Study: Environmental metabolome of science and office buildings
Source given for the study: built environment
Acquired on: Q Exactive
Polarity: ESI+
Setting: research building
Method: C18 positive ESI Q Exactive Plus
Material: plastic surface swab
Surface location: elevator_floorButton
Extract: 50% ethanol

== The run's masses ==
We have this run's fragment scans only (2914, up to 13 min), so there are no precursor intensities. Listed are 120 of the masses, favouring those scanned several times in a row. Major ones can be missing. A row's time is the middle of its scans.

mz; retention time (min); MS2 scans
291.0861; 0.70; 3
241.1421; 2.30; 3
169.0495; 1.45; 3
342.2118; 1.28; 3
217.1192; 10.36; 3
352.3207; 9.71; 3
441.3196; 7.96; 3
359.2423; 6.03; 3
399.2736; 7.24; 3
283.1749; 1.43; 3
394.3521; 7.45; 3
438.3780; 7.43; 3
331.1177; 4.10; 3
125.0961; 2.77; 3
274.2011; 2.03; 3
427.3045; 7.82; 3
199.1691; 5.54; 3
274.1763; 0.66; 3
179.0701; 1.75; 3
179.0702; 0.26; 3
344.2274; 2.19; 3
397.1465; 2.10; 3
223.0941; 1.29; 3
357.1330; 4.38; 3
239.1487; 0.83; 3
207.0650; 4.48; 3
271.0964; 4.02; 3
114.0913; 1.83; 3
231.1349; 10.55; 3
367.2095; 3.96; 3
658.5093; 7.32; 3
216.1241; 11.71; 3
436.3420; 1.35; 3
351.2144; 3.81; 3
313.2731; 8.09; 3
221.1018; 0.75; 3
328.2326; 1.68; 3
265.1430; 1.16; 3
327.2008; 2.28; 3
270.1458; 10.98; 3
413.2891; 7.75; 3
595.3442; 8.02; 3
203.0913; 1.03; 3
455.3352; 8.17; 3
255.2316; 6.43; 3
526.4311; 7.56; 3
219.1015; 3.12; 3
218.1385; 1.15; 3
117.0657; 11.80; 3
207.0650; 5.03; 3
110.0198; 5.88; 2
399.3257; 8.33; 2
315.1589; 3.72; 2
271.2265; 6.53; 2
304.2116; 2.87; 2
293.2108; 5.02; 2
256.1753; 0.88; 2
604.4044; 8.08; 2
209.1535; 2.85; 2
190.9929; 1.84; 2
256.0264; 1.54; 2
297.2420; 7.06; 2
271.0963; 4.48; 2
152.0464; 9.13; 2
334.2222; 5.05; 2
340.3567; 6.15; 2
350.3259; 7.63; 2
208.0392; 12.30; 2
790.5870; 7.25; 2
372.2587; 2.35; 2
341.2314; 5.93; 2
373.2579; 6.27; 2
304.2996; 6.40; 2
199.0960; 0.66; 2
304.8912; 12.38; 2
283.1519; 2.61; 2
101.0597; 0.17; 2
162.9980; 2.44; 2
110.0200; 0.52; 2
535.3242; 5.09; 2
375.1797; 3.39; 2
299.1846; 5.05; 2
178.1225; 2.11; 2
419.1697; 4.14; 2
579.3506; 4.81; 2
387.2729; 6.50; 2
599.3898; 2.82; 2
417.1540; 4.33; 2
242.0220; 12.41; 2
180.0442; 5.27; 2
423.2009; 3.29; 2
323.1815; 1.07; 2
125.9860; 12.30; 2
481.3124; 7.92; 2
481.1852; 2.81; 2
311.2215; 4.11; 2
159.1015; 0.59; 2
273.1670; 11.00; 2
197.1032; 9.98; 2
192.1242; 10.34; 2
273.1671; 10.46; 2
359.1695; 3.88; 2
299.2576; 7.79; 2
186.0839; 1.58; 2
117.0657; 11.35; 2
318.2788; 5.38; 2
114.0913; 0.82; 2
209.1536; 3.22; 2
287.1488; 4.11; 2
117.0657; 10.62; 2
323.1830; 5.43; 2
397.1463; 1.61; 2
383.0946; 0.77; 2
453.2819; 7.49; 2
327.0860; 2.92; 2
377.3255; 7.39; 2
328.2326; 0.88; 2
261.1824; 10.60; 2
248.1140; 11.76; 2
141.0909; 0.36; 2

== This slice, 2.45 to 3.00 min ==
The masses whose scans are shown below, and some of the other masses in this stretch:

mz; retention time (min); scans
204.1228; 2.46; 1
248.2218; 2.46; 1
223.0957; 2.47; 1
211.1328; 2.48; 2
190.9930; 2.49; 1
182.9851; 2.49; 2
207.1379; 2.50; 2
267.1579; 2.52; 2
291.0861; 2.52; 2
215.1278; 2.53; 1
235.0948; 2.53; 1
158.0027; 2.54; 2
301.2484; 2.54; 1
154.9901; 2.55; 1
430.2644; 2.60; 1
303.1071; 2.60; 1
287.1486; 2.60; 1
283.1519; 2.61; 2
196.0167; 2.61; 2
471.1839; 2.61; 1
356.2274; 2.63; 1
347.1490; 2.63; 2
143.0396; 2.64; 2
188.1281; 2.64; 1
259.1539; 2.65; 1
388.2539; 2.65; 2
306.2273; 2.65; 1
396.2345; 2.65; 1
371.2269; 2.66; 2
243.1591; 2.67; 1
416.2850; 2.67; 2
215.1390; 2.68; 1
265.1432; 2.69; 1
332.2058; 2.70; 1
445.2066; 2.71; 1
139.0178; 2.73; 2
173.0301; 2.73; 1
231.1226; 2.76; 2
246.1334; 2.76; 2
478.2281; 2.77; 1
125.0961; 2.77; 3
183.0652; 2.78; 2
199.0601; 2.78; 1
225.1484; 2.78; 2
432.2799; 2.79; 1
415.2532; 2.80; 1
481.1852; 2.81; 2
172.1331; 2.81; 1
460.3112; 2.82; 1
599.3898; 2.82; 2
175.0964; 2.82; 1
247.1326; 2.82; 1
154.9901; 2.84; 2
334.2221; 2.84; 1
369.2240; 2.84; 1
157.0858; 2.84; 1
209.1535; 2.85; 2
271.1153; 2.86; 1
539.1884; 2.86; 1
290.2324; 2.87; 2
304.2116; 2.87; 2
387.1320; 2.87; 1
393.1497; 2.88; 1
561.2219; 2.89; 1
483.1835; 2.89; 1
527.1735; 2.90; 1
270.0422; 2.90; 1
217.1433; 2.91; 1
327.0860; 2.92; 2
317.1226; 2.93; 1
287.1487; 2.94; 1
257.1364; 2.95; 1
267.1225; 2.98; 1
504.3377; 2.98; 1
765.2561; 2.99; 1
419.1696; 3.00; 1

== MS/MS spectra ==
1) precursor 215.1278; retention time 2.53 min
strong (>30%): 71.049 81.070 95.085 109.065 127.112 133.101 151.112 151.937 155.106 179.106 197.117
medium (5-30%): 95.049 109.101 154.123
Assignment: Neutral losses: H2O to 197.117, 2 H2O to 179.106, C2H4O2 to 155.106, CH2O2 + H2O to 151.112. Fragments with one fitting formula: 155.106 C9H15O2+, 154.123 C9H16NO+, 151.112 C10H15O+, 127.112 C8H15O+, 109.101 C8H13+, 109.065 C7H9O+, 95.085 C7H11+, 95.049 C6H7O+, 81.070 C6H9+, 71.049 C4H7O+.

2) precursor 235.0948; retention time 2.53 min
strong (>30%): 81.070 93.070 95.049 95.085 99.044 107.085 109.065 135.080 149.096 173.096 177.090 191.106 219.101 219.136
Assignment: Ion formula probably C11H16NaO4+. Another ion of the same compound would help confirm this.
Annotated peaks:
81.070 C6H9+
93.070 C7H9+
95.049 C6H7O+
95.085 C7H11+
99.044 C5H7O2+
107.085 C8H11+
109.065 C7H9O+
135.080 C9H11O+
149.096 C10H13O+ (CH3NaO3 lost)
177.090 C11H13O2+

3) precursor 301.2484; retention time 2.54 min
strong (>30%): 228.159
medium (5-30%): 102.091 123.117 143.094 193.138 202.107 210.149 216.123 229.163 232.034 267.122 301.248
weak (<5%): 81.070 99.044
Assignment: Ion formula probably C16H33N2O3+. The call may need more than this one scan.
Annotated peaks:
81.070 C6H9+
99.044 C5H7O2+
102.091 C5H12NO+
123.117 C9H15+
228.159 C12H22NO3+ (C4H11N lost)
301.248 C16H33N2O3+ precursor

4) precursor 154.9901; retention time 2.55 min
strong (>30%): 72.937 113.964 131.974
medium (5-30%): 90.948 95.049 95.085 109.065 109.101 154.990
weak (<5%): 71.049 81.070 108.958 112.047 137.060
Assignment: Likely inorganic or metal-containing ion.

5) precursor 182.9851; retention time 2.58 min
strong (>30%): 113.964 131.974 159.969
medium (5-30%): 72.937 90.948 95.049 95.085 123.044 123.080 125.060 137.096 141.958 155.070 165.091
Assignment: Probably not a sample metabolite as such: iron adduct ion, FeC5H7N2O2+.

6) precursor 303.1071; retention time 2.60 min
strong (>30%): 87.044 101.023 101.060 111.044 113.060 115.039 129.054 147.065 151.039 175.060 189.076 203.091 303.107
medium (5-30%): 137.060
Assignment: Ion formula C13H19O8+; adduct and structure open.
Annotated peaks:
87.044 C4H7O2+
101.023 C4H5O3+
101.060 C5H9O2+
111.044 C6H7O2+
113.060 C6H9O2+
115.039 C5H7O3+
129.054 C6H9O3+
137.060 C8H9O2+
147.065 C6H11O4+
151.039 C8H7O3+
175.060 C7H11O5+
189.076 C8H13O5+
203.091 C9H15O5+
303.107 C13H19O8+ precursor

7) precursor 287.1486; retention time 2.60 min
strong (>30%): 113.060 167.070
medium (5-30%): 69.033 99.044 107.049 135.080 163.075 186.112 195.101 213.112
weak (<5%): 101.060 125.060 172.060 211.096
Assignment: Ion formula probably C14H23O6+.
Candidates for C14H22O6 [M+H]+, with the chance of each:
C=C(C)C(=O)OCCOCCOCCOC(=O)C(=C)C: 0.11
something else: 0.89
Annotated peaks:
69.033 C4H5O+
99.044 C5H7O2+
101.060 C5H9O2+
107.049 C7H7O+
113.060 C6H9O2+
125.060 C7H9O2+
135.080 C9H11O+
167.070 C9H11O3+
195.101 C11H15O3+ (C3H8O3 lost)
211.096 C11H15O4+ (C3H8O2 lost)
213.112 C11H17O4+ (C3H6O2 lost)

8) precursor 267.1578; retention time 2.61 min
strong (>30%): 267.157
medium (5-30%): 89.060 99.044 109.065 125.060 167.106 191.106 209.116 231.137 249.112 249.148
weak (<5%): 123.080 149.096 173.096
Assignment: Neutral losses: H2O to 249.148, 2 H2O to 231.137. Fragments with one fitting formula: 149.096 C10H13O+, 125.060 C7H9O2+, 123.080 C8H11O+, 109.065 C7H9O+, 99.044 C5H7O2+, 89.060 C4H9O2+. Commonly read as 89.060 (polyethylene glycol unit), though other structures fit.

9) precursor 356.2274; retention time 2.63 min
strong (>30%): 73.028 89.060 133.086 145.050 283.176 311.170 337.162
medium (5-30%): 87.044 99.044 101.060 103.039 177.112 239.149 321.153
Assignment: Likely formula C15H30O8 ([M+NH4]+, ion C15H34NO8+).
Candidates for C15H30O8 [M+NH4]+, with the chance of each:
CCOC(=O)CCOCCOCCOCCOCCOCCO: 0.11
something else: 0.89
Annotated peaks:
73.028 C3H5O2+
87.044 C4H7O2+
89.060 C4H9O2+
99.044 C5H7O2+
101.060 C5H9O2+
103.039 C4H7O3+
133.086 C6H13O3+
145.050 C6H9O4+
177.112 C8H17O4+
239.149 C10H23O6+
311.170 C13H27O8+ (C2H7N lost)

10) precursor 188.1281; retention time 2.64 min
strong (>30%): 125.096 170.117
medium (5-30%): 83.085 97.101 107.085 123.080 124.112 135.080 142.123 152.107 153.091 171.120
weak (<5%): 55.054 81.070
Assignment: Tentatively 9-amino-9-oxononanoic acid, NC(=O)CCCCCCCC(=O)O (C9H17NO3, [M+H]+). Class: Fatty Acyls.
Candidates for C9H17NO3 [M+H]+, with the chance of each:
9-amino-9-oxononanoic acid, NC(=O)CCCCCCCC(=O)O: 0.52
8-amino-7-oxononanoic acid, CC(N)C(=O)CCCCCC(=O)O: 0.07
8-amino-2-methyl-8-oxooctanoic acid, CC(CCCCCC(N)=O)C(=O)O: 0.05
something else: 0.36
Annotated peaks:
81.070 C6H9+
83.085 C6H11+
97.101 C7H13+ (C2H5NO3 lost)
107.085 C8H11+
123.080 C8H11O+
124.112 C8H14N+ (CH2O2 + H2O lost)
125.096 C8H13O+ (CH5NO2 lost)
135.080 C9H11O+ (2 H2O + NH3 lost)
142.123 C8H16NO+ (CH2O2 lost)
152.107 C9H14NO+ (2 H2O lost)
153.091 C9H13O2+ (H2O + NH3 lost)
170.117 C9H16NO2+ (H2O lost)

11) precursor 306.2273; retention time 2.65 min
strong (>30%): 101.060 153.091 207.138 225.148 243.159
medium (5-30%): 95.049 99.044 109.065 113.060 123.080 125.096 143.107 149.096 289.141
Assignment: Likely formula C15H28O5 ([M+NH4]+, ion C15H32NO5+). This scan alone may not settle the call.
Annotated peaks:
95.049 C6H7O+
99.044 C5H7O2+
101.060 C5H9O2+
109.065 C7H9O+
113.060 C6H9O2+
123.080 C8H11O+
125.096 C8H13O+
143.107 C8H15O2+
149.096 C10H13O+
153.091 C9H13O2+
207.138 C13H19O2+
225.148 C13H21O3+
243.159 C13H23O4+

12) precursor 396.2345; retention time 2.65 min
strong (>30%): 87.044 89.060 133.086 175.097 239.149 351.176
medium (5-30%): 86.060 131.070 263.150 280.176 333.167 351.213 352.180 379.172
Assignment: Neutral losses: CH3NO to 351.213. Fragments with one fitting formula: 133.086 C6H13O3+, 131.070 C6H11O3+, 89.060 C4H9O2+, 87.044 C4H7O2+, 86.060 C4H8NO+. Commonly read as 133.086 (polyethylene glycol unit), 89.060 (polyethylene glycol unit), though other structures fit.

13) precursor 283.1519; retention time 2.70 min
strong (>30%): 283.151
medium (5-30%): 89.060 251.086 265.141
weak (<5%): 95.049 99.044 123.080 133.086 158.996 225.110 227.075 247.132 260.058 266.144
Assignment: Neutral losses: H2O to 265.141. Fragments with one fitting formula: 133.086 C6H13O3+, 123.080 C8H11O+, 99.044 C5H7O2+, 95.049 C6H7O+, 89.060 C4H9O2+. Commonly read as 89.060 (polyethylene glycol unit), though other structures fit.

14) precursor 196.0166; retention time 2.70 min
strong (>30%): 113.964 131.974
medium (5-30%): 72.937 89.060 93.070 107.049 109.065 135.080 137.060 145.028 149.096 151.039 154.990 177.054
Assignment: Probably not a sample metabolite as such: iron adduct ion, FeC6H10N3O+. This scan alone may not settle the call.

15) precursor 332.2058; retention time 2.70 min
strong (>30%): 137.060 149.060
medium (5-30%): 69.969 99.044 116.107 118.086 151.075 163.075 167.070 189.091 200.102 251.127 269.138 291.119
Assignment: Ion formula probably C16H30NO6+. This scan alone may not settle the call.
Annotated peaks:
99.044 C5H7O2+
137.060 C8H9O2+
149.060 C9H9O2+
151.075 C9H11O2+
163.075 C10H11O2+
167.070 C9H11O3+
251.127 C14H19O4+
269.138 C14H21O5+

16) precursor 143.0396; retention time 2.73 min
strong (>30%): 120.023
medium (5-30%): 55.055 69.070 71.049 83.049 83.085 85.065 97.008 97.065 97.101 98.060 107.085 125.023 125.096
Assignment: Fragments with one fitting formula: 98.060 C5H8NO+, 97.065 C6H9O+, 83.049 C5H7O+, 71.049 C4H7O+, 69.070 C5H9+.

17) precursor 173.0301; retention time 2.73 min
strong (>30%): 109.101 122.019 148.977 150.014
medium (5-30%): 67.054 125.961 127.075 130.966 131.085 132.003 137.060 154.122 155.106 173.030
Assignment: Unassigned.

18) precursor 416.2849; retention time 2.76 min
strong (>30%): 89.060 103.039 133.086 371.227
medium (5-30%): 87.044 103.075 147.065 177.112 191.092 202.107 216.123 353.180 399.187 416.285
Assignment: Likely formula C18H38O9 ([M+NH4]+, ion C18H42NO9+). Class: Organooxygen compounds.
Annotated peaks:
87.044 C4H7O2+
89.060 C4H9O2+
103.039 C4H7O3+
103.075 C5H11O2+
133.086 C6H13O3+
147.065 C6H11O4+
177.112 C8H17O4+
191.092 C8H15O5+
202.107 C9H16NO4+
216.123 C10H18NO4+
371.227 C16H35O9+ (C2H7N lost)
416.285 C18H42NO9+ precursor

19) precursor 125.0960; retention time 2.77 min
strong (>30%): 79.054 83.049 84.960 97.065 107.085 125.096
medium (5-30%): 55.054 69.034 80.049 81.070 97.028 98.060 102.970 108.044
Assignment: Ion formula C8H13O+; adduct and structure open.
Annotated peaks:
55.054 C4H7+ (C4H6O lost)
69.034 C4H5O+ (C4H8 lost)
79.054 C6H7+ (C2H6O lost)
81.070 C6H9+ (C2H4O lost)
83.049 C5H7O+ (C3H6 lost)
97.065 C6H9O+ (C2H4 lost)
107.085 C8H11+ (H2O lost)
125.096 C8H13O+ precursor

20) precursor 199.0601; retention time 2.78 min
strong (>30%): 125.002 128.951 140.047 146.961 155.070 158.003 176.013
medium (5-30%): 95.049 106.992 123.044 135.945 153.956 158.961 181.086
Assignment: Likely formula C9H10O5 ([M+H]+, ion C9H11O5+).

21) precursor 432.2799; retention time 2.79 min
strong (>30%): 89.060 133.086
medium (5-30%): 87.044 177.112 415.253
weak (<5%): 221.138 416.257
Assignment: Likely Nonaethylene glycol, OCCOCCOCCOCCOCCOCCOCCOCCOCCO (C18H38O10, [M+NH4]+). Class: Organooxygen compounds.
Candidates for C18H38O10 [M+NH4]+, with the chance of each:
Nonaethylene glycol, OCCOCCOCCOCCOCCOCCOCCOCCOCCO: 0.88
something else: 0.12
Annotated peaks:
87.044 C4H7O2+
89.060 C4H9O2+
133.086 C6H13O3+
177.112 C8H17O4+
415.253 C18H39O10+ (NH3 lost)

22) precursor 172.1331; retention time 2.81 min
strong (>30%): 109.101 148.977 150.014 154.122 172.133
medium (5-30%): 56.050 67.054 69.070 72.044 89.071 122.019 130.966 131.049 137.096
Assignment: Likely formula C9H17NO2 ([M+H]+, ion C9H18NO2+).
Annotated peaks:
56.050 C3H6N+
67.054 C5H7+
69.070 C5H9+
72.044 C3H6NO+
109.101 C8H13+ (CH5NO2 lost)
137.096 C9H13O+ (H2O + NH3 lost)
154.122 C9H16NO+ (H2O lost)
172.133 C9H18NO2+ precursor

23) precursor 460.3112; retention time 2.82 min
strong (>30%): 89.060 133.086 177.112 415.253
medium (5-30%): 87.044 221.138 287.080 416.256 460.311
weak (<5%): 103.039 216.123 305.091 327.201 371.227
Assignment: Tentatively PEG-10EO, CCOCCOCCOCCOCCOCCOCCOCCOCCOCCO (C20H42O10, [M+NH4]+). Class: Organooxygen compounds.
Candidates for C20H42O10 [M+NH4]+, with the chance of each:
PEG-10EO, CCOCCOCCOCCOCCOCCOCCOCCOCCOCCO: 0.55
something else: 0.45
Annotated peaks:
87.044 C4H7O2+
89.060 C4H9O2+
103.039 C4H7O3+
133.086 C6H13O3+
177.112 C8H17O4+
216.123 C10H18NO4+
221.138 C10H21O5+
371.227 C16H35O9+ (C4H11NO lost)
415.253 C18H39O10+ (C2H7N lost)
460.311 C20H46NO10+ precursor

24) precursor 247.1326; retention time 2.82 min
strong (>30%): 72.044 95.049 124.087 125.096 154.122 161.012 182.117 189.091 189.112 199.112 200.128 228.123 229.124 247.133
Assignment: Ion formula probably C15H19O3+.

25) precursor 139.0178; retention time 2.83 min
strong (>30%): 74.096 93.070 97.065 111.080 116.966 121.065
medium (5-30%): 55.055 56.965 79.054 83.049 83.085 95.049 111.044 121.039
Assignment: Fragments with one fitting formula: 55.055 C4H7+.

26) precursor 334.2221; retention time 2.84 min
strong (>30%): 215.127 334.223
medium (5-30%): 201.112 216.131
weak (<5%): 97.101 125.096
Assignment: Ion formula probably C16H32NO6+. This scan alone may not settle the call.
Annotated peaks:
125.096 C8H13O+
201.112 C10H17O4+
215.127 C11H19O4+
334.223 C16H32NO6+ precursor

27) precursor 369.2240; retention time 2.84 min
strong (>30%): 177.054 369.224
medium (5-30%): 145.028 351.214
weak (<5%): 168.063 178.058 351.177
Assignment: Ion formula C18H34NaO6+; adduct and structure open. This scan alone may not settle the call.

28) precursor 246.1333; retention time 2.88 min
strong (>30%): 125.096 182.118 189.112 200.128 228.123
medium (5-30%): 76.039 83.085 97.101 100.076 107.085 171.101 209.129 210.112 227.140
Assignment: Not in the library, but it fragments like Suberyl glycine (O=C(O)CCCCCCC(=O)NCC(=O)O) offset by +14.0157 = +CH2. Formula C11H19NO5, [M+H]+. Most simply one more CH2 (methylated form or homolog), position undetermined. The link is tentative.
Annotated peaks:
76.039 C2H6NO2+
83.085 C6H11+
97.101 C7H13+
107.085 C8H11+
125.096 C8H13O+
171.101 C9H15O3+ (C2H5NO2 lost)
182.118 C10H16NO2+ (CH2O2 + H2O lost)
189.112 C9H17O4+ (C2H3NO lost)
200.128 C10H18NO3+ (CH2O2 lost)
210.112 C11H16NO3+ (2 H2O lost)
228.123 C11H18NO4+ (H2O lost)

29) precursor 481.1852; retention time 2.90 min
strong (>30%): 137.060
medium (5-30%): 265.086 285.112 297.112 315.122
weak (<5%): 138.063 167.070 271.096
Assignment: Ion formula probably C27H29O8+.
Annotated peaks:
137.060 C8H9O2+
265.086 C17H13O3+
285.112 C17H17O4+
297.112 C18H17O4+
315.122 C18H19O5+

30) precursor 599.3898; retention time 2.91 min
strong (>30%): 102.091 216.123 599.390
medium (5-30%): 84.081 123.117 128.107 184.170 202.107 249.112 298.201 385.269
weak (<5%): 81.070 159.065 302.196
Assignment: Candidate ion formulas, none certain: C31H55N2O9+, score 0.66. Assuming C31H55N2O9+: fragments: 385.269 C20H37N2O5+, 298.201 C16H28NO4+, 249.112 C14H17O4+, 216.123 C10H18NO4+, 202.107 C9H16NO4+, 184.170 C11H22NO+, 159.065 C7H11O4+, 128.107 C7H14NO+, 123.117 C9H15+, 102.091 C5H12NO+, 84.081 C5H10N+.

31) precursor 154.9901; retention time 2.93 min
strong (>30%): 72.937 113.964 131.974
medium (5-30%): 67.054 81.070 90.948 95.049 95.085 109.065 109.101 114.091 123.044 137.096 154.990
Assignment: Probably not a sample metabolite as such: iron adduct ion, FeC4H7N2O+.

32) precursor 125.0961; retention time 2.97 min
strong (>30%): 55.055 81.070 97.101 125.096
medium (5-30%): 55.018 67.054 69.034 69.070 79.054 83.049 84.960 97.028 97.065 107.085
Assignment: Ion formula C8H13O+; adduct and structure open. Possibly formed in the source.
Annotated peaks:
55.018 C3H3O+ (C5H10 lost)
55.055 C4H7+ (C4H6O lost)
67.054 C5H7+ (C3H6O lost)
69.034 C4H5O+ (C4H8 lost)
69.070 C5H9+ (C3H4O lost)
79.054 C6H7+ (C2H6O lost)
81.070 C6H9+ (C2H4O lost)
83.049 C5H7O+ (C3H6 lost)
97.065 C6H9O+ (C2H4 lost)
97.101 C7H13+ (CO lost)
107.085 C8H11+ (H2O lost)
125.096 C8H13O+ precursor

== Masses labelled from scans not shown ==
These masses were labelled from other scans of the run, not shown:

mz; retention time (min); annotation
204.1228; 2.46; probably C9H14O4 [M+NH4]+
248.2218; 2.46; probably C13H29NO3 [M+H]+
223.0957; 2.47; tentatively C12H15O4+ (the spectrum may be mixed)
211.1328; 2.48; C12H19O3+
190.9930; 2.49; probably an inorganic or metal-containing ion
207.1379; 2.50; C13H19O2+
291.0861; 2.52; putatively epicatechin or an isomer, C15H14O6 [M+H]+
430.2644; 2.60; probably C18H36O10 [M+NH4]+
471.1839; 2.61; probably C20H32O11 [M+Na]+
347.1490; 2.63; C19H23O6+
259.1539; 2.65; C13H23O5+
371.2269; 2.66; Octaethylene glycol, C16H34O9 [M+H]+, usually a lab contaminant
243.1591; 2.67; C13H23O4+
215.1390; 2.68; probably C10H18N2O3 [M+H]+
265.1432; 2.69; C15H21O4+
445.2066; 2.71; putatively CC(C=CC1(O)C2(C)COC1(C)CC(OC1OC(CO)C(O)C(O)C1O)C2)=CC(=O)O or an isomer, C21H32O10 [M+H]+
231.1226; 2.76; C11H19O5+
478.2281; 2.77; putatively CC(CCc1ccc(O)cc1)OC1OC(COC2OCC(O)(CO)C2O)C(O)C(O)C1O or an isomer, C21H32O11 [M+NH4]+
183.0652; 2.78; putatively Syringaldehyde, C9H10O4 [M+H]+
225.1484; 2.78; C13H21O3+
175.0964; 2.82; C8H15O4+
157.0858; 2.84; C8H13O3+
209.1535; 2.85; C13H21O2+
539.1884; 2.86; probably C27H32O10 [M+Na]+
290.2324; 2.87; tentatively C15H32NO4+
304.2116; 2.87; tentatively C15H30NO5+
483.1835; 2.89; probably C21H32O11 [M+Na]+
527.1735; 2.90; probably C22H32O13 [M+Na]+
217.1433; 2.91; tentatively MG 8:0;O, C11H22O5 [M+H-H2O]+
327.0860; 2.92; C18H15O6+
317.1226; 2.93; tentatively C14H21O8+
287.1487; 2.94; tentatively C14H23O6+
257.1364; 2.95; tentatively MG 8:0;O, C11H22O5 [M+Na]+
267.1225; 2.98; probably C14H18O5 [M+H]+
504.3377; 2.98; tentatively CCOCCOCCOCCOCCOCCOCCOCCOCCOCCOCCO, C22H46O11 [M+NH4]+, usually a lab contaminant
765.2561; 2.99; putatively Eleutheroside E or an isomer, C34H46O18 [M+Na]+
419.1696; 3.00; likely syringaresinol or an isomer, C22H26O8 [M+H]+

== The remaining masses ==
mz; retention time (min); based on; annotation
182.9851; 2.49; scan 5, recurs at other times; probably an iron adduct ion (perhaps background, or a peak's tail)
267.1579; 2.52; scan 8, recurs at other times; unassigned (perhaps background, or a peak's tail)
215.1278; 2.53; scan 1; unassigned
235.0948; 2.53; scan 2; tentatively C11H16NaO4+
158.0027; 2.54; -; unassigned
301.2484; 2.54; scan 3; tentatively C16H33N2O3+
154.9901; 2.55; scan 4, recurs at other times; probably an inorganic or metal-containing ion (perhaps background, or a peak's tail)
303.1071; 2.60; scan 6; C13H19O8+
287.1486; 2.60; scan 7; tentatively C14H23O6+
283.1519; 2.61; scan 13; unassigned
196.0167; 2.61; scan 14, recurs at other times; probably an iron adduct ion (perhaps background, or a peak's tail)
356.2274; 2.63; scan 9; probably C15H30O8 [M+NH4]+
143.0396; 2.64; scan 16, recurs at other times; unassigned (perhaps background, or a peak's tail)
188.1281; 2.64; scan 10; tentatively 9-amino-9-oxononanoic acid, C9H17NO3 [M+H]+
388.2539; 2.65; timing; probably [M+NH4]+ of the molecule that gives 371.2269 (Octaethylene glycol), usually a lab contaminant
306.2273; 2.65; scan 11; probably C15H28O5 [M+NH4]+
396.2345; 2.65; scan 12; unassigned
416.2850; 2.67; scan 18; probably C18H38O9 [M+NH4]+, in a PEG-type series, so probably a contaminant
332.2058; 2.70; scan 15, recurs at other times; tentatively C16H30NO6+ (perhaps background, or a peak's tail)
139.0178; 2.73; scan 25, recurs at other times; unassigned (perhaps background, or a peak's tail)
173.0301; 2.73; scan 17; unassigned
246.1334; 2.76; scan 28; probably C11H19NO5 [M+H]+
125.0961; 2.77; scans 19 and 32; C8H13O+
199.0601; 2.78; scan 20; probably C9H10O5 [M+H]+
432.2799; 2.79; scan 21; likely Nonaethylene glycol, C18H38O10 [M+NH4]+, usually a lab contaminant
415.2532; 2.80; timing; probably [M+H]+ of the molecule that gives 432.2799 (likely Nonaethylene glycol), usually a lab contaminant
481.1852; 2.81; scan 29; tentatively C27H29O8+
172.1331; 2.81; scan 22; probably C9H17NO2 [M+H]+
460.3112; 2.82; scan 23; tentatively PEG-10EO, C20H42O10 [M+NH4]+, usually a lab contaminant
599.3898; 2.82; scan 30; unassigned
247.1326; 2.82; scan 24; tentatively C15H19O3+
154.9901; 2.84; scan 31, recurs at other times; probably an iron adduct ion (perhaps background, or a peak's tail)
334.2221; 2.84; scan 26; tentatively C16H32NO6+
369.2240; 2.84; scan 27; probably C18H34NaO6+
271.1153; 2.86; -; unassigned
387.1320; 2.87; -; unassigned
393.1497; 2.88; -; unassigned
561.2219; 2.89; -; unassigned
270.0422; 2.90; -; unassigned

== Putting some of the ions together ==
- At 2.66 min, 2 masses probably come from one molecule, Octaethylene glycol (C16H34O9), usually a lab contaminant: 371.2269 [M+H]+ and 388.2539 [M+NH4]+.
- At 2.79 min, 2 masses probably come from one molecule, likely Nonaethylene glycol (C18H38O10), usually a lab contaminant: 432.2799 [M+NH4]+ and 415.2532 [M+H]+.